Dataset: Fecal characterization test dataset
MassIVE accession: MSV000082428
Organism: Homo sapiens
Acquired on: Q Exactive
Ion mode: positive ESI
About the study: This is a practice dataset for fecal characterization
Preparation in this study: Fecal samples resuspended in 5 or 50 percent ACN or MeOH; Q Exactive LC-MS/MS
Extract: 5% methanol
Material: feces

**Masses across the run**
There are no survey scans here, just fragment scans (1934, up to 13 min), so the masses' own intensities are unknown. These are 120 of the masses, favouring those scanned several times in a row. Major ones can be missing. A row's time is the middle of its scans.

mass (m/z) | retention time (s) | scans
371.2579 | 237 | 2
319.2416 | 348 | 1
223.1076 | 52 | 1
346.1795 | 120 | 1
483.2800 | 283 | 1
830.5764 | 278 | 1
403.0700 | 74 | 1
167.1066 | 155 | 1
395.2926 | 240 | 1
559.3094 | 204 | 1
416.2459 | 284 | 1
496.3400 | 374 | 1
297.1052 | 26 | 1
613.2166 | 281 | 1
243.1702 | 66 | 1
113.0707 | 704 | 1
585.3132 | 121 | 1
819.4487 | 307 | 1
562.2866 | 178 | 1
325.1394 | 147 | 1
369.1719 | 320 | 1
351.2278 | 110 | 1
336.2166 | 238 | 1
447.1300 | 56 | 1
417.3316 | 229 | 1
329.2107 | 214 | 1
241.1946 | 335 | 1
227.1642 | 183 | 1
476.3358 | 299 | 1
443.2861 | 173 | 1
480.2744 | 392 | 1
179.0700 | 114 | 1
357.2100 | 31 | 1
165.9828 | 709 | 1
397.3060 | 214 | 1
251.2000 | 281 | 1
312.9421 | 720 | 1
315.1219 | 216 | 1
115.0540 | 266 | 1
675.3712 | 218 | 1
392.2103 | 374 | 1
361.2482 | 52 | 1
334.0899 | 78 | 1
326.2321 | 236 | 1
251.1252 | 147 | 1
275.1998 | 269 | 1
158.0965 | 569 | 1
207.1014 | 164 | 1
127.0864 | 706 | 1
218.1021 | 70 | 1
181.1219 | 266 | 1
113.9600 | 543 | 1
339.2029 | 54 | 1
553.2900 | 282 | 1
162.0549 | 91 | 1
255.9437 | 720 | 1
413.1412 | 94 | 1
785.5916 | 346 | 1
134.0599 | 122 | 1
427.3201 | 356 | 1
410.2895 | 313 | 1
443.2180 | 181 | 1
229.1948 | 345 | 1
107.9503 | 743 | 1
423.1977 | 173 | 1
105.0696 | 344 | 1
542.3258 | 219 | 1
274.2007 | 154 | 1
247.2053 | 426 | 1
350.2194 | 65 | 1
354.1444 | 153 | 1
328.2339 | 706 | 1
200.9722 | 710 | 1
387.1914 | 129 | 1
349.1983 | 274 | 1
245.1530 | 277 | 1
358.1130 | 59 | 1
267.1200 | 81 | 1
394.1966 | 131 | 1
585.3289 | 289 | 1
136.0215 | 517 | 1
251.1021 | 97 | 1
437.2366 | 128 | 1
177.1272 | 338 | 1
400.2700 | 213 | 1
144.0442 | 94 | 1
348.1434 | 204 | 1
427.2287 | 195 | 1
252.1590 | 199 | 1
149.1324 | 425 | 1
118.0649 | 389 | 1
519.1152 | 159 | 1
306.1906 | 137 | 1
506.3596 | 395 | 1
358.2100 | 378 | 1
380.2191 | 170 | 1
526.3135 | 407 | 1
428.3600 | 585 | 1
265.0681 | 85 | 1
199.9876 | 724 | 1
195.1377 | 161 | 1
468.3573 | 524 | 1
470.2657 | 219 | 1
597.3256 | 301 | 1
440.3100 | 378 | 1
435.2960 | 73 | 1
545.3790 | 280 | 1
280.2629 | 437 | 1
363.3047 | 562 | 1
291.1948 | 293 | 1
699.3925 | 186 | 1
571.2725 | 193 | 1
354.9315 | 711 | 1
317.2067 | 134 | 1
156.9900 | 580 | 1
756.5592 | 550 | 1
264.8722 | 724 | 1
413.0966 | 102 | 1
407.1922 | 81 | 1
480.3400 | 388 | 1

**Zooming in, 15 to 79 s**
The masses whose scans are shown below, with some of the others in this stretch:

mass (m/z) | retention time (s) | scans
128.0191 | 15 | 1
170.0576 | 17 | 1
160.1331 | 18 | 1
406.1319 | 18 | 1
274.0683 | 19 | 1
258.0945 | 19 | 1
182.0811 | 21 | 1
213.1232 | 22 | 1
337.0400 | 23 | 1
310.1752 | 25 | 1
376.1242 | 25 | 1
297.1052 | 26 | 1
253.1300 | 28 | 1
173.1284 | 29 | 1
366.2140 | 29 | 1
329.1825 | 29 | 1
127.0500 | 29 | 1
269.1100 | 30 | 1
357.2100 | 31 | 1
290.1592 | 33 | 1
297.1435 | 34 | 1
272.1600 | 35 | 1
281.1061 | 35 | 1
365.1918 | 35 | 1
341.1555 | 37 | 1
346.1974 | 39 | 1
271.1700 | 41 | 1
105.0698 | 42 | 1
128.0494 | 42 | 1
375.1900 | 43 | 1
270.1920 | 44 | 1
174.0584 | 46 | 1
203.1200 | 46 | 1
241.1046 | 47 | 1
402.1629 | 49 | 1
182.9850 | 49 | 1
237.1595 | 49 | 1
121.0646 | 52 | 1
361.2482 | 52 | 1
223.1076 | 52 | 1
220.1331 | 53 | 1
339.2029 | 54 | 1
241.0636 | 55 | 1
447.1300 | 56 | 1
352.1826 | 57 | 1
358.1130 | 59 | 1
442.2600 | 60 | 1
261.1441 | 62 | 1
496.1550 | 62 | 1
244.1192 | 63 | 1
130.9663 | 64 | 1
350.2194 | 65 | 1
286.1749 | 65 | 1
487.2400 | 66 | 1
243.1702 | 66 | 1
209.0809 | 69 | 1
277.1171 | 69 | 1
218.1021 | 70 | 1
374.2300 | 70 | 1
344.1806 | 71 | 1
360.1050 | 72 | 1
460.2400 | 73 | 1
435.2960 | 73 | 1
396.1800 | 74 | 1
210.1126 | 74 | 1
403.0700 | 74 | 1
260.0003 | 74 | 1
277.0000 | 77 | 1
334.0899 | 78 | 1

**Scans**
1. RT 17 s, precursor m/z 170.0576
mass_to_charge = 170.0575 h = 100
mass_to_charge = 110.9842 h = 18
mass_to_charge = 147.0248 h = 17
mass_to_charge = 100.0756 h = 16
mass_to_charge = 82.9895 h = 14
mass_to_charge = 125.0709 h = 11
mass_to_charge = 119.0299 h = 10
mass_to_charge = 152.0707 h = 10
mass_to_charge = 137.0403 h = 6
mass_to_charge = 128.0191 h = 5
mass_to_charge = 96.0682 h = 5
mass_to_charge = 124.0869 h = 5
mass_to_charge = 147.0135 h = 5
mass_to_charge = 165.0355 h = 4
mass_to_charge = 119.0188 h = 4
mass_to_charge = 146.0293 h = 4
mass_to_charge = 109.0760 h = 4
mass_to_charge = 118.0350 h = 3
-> Tentative composition C6H13KNO2+. This ion alone may not settle the call.

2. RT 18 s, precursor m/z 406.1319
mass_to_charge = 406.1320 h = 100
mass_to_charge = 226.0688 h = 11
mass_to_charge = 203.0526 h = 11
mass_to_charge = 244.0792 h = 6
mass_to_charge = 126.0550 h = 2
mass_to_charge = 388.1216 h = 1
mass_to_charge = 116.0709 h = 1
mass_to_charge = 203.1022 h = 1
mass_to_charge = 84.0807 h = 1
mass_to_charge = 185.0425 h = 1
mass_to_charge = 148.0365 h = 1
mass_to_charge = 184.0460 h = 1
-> Assigned ions: 244.0792 C8H15NNaO6+, 226.0688 C8H13NNaO5+, 203.0526 C6H12NaO6+. C14H25NNaO11+; most likely C14H25NO11 as [M+Na]+. No structure assigned. Estimated probability 0.99.
Candidates for C14H25NO11 [M+Na]+, with the chance of each:
Glycan Lacto-N-biose, CC(=O)NC1C(O)OC(CO)C(O)C1OC1OC(CO)C(O)C(O)C1O (0.17)
CC(=O)NC1C(CO)OC(O)C(O)C1OC1OC(CO)C(O)C(O)C1O (0.08)
CC(=O)NC1C(O)OC(CO)C(O)C1OC1(CO)OC(CO)C(O)C1O (0.07)
GlcNAcbeta1-3Galbeta, CC(=O)NC1C(OC2C(O)C(O)OC(CO)C2O)OC(CO)C(O)C1O (0.05)
Gal.beta.1-4GlcNAc, CC(=O)NC1C(O)OC(CO)C(OC2OC(CO)C(O)C(O)C2O)C1O (0.04)
other (0.59)

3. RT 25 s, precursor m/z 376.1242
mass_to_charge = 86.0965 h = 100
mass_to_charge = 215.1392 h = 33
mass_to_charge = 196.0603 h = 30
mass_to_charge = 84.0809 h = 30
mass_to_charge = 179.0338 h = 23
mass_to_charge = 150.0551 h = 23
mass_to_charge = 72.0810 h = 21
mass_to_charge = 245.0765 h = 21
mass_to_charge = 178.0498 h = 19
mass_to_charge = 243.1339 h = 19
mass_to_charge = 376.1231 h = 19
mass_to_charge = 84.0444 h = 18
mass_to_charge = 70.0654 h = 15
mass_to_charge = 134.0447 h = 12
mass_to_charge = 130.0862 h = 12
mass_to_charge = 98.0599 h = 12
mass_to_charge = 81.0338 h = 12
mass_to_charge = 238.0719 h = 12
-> Assigned product ions: 196.0603 C9H10NO4+, 179.0338 C9H7O4+, 150.0551 C8H8NO2+, 86.0965 C5H12N+, 84.0809 C5H10N+, 72.0810 C4H10N+. Tentative composition C15H22NO10+. Estimated probability 0.70.

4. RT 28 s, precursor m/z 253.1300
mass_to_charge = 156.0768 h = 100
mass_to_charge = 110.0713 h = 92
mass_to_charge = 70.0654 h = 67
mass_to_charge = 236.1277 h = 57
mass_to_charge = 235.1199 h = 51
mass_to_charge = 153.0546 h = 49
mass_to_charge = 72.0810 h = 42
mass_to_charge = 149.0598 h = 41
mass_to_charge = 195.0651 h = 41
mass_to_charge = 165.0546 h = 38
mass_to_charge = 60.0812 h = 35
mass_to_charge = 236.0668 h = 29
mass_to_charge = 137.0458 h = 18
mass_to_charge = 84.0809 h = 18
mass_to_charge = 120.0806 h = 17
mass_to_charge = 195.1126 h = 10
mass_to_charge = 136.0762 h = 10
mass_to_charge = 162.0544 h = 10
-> Peaks explained: 156.0768 C6H10N3O2+, 110.0713 C5H8N3+. C11H17N4O3+; most likely C11H16N4O3 as [M+H]+. No structure assigned. Estimated probability 0.72.

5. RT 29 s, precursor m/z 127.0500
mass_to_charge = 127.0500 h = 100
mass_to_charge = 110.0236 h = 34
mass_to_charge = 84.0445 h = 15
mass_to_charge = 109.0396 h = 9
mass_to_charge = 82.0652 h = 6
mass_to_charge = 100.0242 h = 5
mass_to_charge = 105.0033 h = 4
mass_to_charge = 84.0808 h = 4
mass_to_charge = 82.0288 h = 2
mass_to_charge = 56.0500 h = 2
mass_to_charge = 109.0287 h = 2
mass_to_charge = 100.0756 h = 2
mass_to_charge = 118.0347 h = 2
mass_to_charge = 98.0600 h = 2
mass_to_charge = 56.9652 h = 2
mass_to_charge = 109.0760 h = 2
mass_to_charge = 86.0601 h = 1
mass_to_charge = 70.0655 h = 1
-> Assigned product ions: 110.0236 C5H4NO2+, 109.0396 C5H5N2O+, 84.0445 C4H6NO+, 82.0288 C4H4NO+, 56.0500 C3H6N+. Likely Thymine, Cc1cnc(O)nc1O (C5H6N2O2, [M+H]+). Estimated probability 0.87.
Candidates for C5H6N2O2 [M+H]+, with the chance of each:
Thymine, Cc1cnc(O)nc1O (0.87)
other (0.13)

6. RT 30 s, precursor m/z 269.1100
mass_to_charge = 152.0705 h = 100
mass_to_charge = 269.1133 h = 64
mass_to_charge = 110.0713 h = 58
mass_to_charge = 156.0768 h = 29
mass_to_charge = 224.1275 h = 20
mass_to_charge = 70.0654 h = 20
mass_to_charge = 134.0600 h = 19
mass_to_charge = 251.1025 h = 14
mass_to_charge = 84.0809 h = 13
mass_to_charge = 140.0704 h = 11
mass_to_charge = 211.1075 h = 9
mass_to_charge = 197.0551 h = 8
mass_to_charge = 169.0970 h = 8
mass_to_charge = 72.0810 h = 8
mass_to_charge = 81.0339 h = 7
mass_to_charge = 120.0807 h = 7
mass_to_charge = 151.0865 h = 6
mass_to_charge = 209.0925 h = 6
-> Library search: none. No formula scored well. Low-mass fragments fit 169.0970 C8H13N2O2+, 140.0704 C7H10NO2+, 84.0809 C5H10N+, 72.0810 C4H10N+, 70.0654 C4H8N+.

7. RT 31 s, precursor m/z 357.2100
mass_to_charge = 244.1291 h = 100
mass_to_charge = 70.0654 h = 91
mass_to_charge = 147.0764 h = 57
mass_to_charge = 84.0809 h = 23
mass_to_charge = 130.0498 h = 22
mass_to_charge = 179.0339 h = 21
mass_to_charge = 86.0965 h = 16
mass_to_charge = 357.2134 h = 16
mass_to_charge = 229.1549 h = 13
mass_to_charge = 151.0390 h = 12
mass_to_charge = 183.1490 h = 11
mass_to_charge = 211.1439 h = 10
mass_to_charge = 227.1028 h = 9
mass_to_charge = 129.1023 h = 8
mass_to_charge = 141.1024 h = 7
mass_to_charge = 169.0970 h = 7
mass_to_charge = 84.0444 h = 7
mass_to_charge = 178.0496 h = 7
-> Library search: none. No formula scored well. Low-mass fragments fit 147.0764 C5H11N2O3+, 130.0498 C5H8NO3+, 86.0965 C5H12N+, 84.0809 C5H10N+, 70.0654 C4H8N+.

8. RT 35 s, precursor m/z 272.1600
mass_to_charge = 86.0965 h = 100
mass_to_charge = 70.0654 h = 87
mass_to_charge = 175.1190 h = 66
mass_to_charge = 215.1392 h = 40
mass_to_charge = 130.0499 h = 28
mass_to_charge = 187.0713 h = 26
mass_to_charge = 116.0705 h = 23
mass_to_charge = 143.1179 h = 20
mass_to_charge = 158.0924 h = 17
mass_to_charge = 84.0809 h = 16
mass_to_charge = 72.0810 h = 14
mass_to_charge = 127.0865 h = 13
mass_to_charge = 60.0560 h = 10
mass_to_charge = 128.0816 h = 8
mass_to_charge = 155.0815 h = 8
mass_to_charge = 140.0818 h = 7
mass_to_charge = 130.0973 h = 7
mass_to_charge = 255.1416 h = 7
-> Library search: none. No formula scored well. Neutral losses: C5H7NO3 to 143.1179. Low-mass fragments fit 143.1179 C7H15N2O+, 130.0499 C5H8NO3+, 116.0705 C5H10NO2+, 86.0965 C5H12N+, 70.0654 C4H8N+.

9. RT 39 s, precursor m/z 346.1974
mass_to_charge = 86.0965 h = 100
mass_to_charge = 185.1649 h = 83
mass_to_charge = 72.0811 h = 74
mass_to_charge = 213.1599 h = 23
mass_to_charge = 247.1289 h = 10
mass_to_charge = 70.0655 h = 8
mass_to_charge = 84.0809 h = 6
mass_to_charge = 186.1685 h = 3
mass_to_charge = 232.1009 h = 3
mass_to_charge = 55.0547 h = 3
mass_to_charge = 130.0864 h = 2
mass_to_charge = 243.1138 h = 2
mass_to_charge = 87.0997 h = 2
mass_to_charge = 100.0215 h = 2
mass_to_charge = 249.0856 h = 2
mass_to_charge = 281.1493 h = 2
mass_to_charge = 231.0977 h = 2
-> Assigned ions: 185.1649 C10H21N2O+, 86.0965 C5H12N+, 72.0811 C4H10N+. [M+H]+ of C15H27N3O6; a weak lead is Leu-Asp-Val, CC(C)CC(N)C(=O)NC(CC(=O)O)C(=O)NC(C(=O)O)C(C)C or something close to it. Estimated probability 0.51. Likely class: Polypeptides.

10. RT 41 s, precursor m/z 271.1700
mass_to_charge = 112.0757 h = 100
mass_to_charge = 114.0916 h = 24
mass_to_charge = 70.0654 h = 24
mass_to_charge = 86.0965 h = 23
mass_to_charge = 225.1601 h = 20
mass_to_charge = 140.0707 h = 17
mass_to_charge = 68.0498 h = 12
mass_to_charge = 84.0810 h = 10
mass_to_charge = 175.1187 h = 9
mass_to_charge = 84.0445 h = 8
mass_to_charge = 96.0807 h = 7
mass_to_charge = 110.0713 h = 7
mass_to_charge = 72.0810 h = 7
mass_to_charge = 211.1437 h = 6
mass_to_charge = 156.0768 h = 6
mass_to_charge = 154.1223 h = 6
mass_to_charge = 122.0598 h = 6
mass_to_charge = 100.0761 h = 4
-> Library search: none. No formula scored well. Low-mass fragments fit 96.0807 C6H10N+, 86.0965 C5H12N+, 84.0810 C5H10N+, 70.0654 C4H8N+, 68.0498 C4H6N+.

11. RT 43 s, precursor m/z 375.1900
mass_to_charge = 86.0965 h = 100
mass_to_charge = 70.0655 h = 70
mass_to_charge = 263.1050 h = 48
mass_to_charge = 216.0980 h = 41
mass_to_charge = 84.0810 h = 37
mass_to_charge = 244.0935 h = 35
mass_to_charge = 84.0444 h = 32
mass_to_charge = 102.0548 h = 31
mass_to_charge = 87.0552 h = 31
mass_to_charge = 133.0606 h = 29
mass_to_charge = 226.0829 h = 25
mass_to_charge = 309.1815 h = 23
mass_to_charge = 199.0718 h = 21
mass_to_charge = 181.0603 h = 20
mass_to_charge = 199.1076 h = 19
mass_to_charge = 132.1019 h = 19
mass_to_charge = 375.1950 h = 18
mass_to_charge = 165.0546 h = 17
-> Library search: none. No formula scored well. Low-mass fragments fit 102.0548 C4H8NO2+, 86.0965 C5H12N+, 84.0810 C5H10N+, 84.0444 C4H6NO+, 70.0655 C4H8N+.

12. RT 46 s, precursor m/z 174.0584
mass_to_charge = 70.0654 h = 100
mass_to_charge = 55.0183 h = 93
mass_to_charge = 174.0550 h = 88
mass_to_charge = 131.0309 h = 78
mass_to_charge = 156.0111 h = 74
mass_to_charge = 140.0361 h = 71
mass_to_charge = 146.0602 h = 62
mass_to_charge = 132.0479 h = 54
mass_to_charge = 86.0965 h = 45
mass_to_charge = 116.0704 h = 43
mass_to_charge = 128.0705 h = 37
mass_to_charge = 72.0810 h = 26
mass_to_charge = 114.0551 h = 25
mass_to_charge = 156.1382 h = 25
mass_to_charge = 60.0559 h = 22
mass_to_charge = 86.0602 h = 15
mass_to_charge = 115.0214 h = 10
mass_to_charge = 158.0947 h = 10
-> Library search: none. No formula scored well. Neutral losses: C2H2O to 132.0479. Low-mass fragments fit 128.0705 C6H10NO2+, 116.0704 C5H10NO2+, 86.0965 C5H12N+, 70.0654 C4H8N+, 55.0183 C3H3O+.

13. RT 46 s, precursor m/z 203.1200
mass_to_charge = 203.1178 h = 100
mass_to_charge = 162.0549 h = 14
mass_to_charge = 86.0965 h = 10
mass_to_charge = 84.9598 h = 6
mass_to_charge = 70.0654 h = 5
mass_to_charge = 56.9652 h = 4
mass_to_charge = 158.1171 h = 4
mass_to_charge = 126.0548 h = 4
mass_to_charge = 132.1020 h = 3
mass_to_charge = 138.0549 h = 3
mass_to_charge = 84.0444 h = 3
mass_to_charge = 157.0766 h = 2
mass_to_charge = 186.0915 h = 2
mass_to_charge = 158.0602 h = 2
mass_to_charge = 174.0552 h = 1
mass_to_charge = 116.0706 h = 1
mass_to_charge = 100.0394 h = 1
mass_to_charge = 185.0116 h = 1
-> Peaks explained: 186.0915 C12H12NO+, 157.0766 C10H9N2+, 84.0444 C4H6NO+, 70.0654 C4H8N+. Tentative composition C12H15N2O+.

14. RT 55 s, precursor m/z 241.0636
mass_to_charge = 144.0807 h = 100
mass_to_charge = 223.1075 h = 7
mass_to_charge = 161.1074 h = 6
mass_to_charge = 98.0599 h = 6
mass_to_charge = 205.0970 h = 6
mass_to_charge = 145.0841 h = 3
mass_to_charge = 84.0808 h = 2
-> Fragments: 161.1074 C10H13N2+, 144.0807 C10H10N+, 98.0599 C5H8NO+. Likely 2-(1H-indol-3-yl)ethylsulfamic acid, O=S(=O)(O)NCCc1c[nH]c2ccccc12 (C10H12N2O3S, [M+H]+). Estimated probability 0.73.
Candidates for C10H12N2O3S [M+H]+, with the chance of each:
2-(1H-indol-3-yl)ethylsulfamic acid, O=S(=O)(O)NCCc1c[nH]c2ccccc12 (0.73)
other (0.27)

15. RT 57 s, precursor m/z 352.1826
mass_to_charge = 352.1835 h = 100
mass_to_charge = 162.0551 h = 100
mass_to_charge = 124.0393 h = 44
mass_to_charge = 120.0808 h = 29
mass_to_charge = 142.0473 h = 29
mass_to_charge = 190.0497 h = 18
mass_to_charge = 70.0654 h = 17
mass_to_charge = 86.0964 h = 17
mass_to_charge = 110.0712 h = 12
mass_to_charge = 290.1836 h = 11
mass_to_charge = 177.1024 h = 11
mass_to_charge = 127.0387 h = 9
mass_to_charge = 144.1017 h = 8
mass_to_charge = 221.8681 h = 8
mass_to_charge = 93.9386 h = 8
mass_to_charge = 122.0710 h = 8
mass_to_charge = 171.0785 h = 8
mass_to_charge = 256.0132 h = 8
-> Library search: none. No formula scored well. Low-mass fragments fit 124.0393 C6H6NO2+, 120.0808 C8H10N+, 110.0712 C5H8N3+, 86.0964 C5H12N+, 70.0654 C4H8N+.

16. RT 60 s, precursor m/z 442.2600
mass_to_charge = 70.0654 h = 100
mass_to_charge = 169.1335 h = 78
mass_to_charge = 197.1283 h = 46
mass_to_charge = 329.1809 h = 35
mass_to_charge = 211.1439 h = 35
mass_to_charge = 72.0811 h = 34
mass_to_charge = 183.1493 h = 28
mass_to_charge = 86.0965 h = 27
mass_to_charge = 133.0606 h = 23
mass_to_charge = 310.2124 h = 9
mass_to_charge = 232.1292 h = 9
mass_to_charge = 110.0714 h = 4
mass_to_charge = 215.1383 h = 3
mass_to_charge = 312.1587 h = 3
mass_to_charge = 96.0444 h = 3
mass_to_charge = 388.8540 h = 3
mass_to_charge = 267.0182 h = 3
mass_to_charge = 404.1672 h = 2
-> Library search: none. No formula scored well. Low-mass fragments fit 169.1335 C9H17N2O+, 86.0965 C5H12N+, 72.0811 C4H10N+, 70.0654 C4H8N+.

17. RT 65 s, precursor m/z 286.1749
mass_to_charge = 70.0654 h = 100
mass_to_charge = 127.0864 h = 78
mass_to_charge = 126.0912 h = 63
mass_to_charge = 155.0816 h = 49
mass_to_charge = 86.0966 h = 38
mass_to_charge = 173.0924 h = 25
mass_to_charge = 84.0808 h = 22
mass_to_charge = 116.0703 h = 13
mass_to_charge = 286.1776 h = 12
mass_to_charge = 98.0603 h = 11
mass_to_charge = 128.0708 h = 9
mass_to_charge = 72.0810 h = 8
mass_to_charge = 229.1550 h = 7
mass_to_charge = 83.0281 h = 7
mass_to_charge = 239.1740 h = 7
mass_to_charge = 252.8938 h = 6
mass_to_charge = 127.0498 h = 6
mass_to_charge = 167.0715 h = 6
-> Assigned ions: 155.0816 C7H11N2O2+, 127.0864 C6H11N2O+, 126.0912 C7H12NO+, 70.0654 C4H8N+. C13H24N3O4+; most likely C13H23N3O4 as [M+H]+. No structure assigned. Estimated probability 0.85.

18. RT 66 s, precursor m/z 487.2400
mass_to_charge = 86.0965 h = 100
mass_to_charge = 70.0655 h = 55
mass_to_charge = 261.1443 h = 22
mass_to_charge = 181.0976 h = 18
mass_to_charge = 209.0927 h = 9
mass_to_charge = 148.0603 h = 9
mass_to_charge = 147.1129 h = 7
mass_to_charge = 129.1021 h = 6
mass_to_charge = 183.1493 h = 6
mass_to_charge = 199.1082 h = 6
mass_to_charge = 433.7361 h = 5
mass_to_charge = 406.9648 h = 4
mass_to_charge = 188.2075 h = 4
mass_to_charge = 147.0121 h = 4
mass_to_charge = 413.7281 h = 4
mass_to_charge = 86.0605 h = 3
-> Assigned ions: 261.1443 C11H21N2O5+, 209.0927 C10H13N2O3+, 181.0976 C9H13N2O2+, 148.0603 C5H10NO4+, 86.0965 C5H12N+, 70.0655 C4H8N+. C21H35N4O9+; most likely C21H34N4O9 as [M+H]+. No structure assigned. Estimated probability 0.90.
Candidates for C21H34N4O9 [M+H]+, with the chance of each:
CC(C)CC(NC(=O)C1CCCN1C(=O)C(N)CCC(=O)O)C(=O)NC(CCC(=O)O)C(=O)O (in silico) (0.07)
CCC(C)C(NC(=O)C1CCCN1C(=O)C(N)CCC(=O)O)C(=O)NC(CCC(=O)O)C(=O)O (in silico) (0.03)
other (0.90)

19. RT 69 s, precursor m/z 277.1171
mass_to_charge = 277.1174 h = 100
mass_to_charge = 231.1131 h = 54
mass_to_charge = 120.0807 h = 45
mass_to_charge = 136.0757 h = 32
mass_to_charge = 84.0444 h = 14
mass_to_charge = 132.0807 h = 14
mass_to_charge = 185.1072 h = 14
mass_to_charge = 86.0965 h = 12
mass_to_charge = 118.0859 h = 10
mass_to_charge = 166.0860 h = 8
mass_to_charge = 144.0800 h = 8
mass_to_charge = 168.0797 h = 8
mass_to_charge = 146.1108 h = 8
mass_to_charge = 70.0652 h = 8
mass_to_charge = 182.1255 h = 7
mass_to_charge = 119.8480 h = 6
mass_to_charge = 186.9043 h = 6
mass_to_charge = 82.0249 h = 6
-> C14H17N2O4+; most likely C14H16N2O4 as [M+H]+. No structure assigned. This scan alone may not settle the call. Estimated probability 0.76.
Candidates for C14H18N2O5 [M+H-H2O]+, with the chance of each:
Glutamylphenylalanine, NC(CCC(=O)NC(Cc1ccccc1)C(=O)O)C(=O)O (0.19)
other (0.81)

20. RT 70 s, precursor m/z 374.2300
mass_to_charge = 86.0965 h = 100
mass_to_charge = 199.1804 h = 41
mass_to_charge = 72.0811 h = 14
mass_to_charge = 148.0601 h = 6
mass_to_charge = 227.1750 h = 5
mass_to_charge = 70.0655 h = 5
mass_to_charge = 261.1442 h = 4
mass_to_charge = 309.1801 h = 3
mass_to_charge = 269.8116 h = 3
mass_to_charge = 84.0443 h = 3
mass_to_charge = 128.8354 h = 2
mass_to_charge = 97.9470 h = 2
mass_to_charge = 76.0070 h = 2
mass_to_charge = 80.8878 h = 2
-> [M+H]+ of C17H31N3O6; a weak lead is Ile-Ile-Glu, CCC(C)C(N)C(=O)NC(C(=O)NC(CCC(=O)O)C(=O)O)C(C)CC or something close to it. Estimated probability 0.51.
Candidates for C17H31N3O6 [M+H]+, with the chance of each:
Ile-Ile-Glu, CCC(C)C(N)C(=O)NC(C(=O)NC(CCC(=O)O)C(=O)O)C(C)CC (0.16)
Leu-Leu-Glu, CC(C)CC(N)C(=O)NC(CC(C)C)C(=O)NC(CCC(=O)O)C(=O)O (0.10)
Ile-Leu-Glu, CCC(C)C(N)C(=O)NC(CC(C)C)C(=O)NC(CCC(=O)O)C(=O)O (0.07)
Leu-Ile-Glu, CCC(C)C(NC(=O)C(N)CC(C)C)C(=O)NC(CCC(=O)O)C(=O)O (0.05)
other (0.62)

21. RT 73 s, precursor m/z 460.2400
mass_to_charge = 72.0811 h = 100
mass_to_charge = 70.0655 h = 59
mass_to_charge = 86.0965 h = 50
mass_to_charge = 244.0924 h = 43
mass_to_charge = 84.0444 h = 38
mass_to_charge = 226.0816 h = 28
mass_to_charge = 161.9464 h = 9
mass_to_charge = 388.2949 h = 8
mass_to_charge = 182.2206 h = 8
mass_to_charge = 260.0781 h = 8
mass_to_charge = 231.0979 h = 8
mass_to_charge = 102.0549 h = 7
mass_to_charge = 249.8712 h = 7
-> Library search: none. No formula scored well. Low-mass fragments fit 102.0549 C4H8NO2+, 86.0965 C5H12N+, 84.0444 C4H6NO+, 72.0811 C4H10N+, 70.0655 C4H8N+.

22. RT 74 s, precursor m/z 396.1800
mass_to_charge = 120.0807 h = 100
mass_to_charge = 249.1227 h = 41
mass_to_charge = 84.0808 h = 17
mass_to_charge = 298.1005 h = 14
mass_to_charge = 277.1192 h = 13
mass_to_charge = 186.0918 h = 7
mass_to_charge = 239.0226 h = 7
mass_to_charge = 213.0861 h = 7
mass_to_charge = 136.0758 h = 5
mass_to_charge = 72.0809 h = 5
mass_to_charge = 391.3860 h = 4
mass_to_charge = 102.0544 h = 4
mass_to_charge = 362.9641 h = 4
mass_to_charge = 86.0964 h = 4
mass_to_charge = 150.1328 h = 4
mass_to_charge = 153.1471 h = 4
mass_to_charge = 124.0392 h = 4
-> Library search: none. No formula scored well. Low-mass fragments fit 120.0807 C8H10N+, 84.0808 C5H10N+.

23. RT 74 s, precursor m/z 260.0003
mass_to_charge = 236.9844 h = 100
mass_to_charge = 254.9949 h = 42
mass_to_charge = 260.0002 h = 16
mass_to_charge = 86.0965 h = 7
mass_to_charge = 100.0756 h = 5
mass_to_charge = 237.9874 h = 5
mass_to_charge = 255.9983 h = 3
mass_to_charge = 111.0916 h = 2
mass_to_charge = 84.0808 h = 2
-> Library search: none. No formula scored well.

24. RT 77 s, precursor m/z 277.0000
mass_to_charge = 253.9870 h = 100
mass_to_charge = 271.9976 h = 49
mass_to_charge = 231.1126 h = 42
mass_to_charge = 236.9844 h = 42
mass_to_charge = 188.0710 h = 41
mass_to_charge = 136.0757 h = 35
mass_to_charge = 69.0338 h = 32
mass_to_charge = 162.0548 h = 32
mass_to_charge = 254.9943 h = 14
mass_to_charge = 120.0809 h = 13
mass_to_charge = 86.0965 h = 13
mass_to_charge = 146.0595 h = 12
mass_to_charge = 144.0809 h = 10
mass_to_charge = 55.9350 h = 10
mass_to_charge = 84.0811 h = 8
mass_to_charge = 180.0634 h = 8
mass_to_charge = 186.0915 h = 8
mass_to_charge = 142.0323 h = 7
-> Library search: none. No formula scored well. Low-mass fragments fit 69.0338 C4H5O+.

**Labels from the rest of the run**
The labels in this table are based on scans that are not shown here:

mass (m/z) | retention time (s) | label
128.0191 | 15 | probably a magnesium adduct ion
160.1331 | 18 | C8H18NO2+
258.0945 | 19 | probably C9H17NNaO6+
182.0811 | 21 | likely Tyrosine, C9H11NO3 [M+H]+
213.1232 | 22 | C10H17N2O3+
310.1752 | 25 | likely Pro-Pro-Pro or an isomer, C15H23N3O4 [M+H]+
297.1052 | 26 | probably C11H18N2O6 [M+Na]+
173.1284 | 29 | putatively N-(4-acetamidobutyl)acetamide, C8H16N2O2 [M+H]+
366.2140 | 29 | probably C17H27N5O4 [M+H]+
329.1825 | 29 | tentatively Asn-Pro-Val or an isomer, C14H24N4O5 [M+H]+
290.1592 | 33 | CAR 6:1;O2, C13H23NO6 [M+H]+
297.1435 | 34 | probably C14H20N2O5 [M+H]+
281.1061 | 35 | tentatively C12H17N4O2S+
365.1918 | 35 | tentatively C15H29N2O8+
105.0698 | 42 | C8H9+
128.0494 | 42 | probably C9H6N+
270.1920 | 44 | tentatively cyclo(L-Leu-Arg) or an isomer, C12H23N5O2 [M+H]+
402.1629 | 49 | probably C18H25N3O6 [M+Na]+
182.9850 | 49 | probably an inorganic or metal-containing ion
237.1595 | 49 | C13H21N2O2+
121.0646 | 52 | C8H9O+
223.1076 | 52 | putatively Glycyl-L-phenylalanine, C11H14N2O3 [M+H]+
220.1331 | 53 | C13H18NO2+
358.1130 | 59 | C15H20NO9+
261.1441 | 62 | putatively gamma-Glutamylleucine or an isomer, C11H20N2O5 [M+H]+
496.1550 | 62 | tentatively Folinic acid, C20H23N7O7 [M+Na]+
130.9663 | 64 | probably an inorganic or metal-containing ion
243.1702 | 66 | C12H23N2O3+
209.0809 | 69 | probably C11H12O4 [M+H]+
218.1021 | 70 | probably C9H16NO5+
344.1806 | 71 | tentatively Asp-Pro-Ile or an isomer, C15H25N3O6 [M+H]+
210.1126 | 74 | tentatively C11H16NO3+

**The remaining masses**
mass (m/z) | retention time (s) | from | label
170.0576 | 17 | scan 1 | tentatively C6H13KNO2+
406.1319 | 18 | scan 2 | probably C14H25NO11 [M+Na]+
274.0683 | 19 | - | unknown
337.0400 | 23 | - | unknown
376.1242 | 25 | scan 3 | tentatively C15H22NO10+
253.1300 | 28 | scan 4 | probably C11H16N4O3 [M+H]+
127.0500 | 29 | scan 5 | likely Thymine, C5H6N2O2 [M+H]+
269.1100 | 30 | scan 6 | unknown
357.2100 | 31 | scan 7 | unknown
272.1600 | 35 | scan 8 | unknown
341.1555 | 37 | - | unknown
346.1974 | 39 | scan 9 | tentatively Leu-Asp-Val or an isomer, C15H27N3O6 [M+H]+
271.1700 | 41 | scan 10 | unknown
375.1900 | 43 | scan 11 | unknown
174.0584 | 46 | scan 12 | unknown
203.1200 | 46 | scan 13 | tentatively C12H15N2O+
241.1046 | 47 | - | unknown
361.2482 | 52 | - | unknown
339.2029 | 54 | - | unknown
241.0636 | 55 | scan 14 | likely 2-(1H-indol-3-yl)ethylsulfamic acid, C10H12N2O3S [M+H]+
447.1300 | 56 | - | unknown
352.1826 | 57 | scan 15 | unknown
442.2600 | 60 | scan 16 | unknown
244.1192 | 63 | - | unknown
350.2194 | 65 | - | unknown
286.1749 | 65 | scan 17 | probably C13H23N3O4 [M+H]+
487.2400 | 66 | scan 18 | probably C21H34N4O9 [M+H]+
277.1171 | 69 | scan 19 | probably C14H16N2O4 [M+H]+
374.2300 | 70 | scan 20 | tentatively Ile-Ile-Glu or an isomer, C17H31N3O6 [M+H]+
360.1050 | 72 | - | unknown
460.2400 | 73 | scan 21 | unknown
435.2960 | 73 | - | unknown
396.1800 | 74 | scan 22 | unknown
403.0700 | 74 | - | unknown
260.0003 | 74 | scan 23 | unknown
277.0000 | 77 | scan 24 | unknown
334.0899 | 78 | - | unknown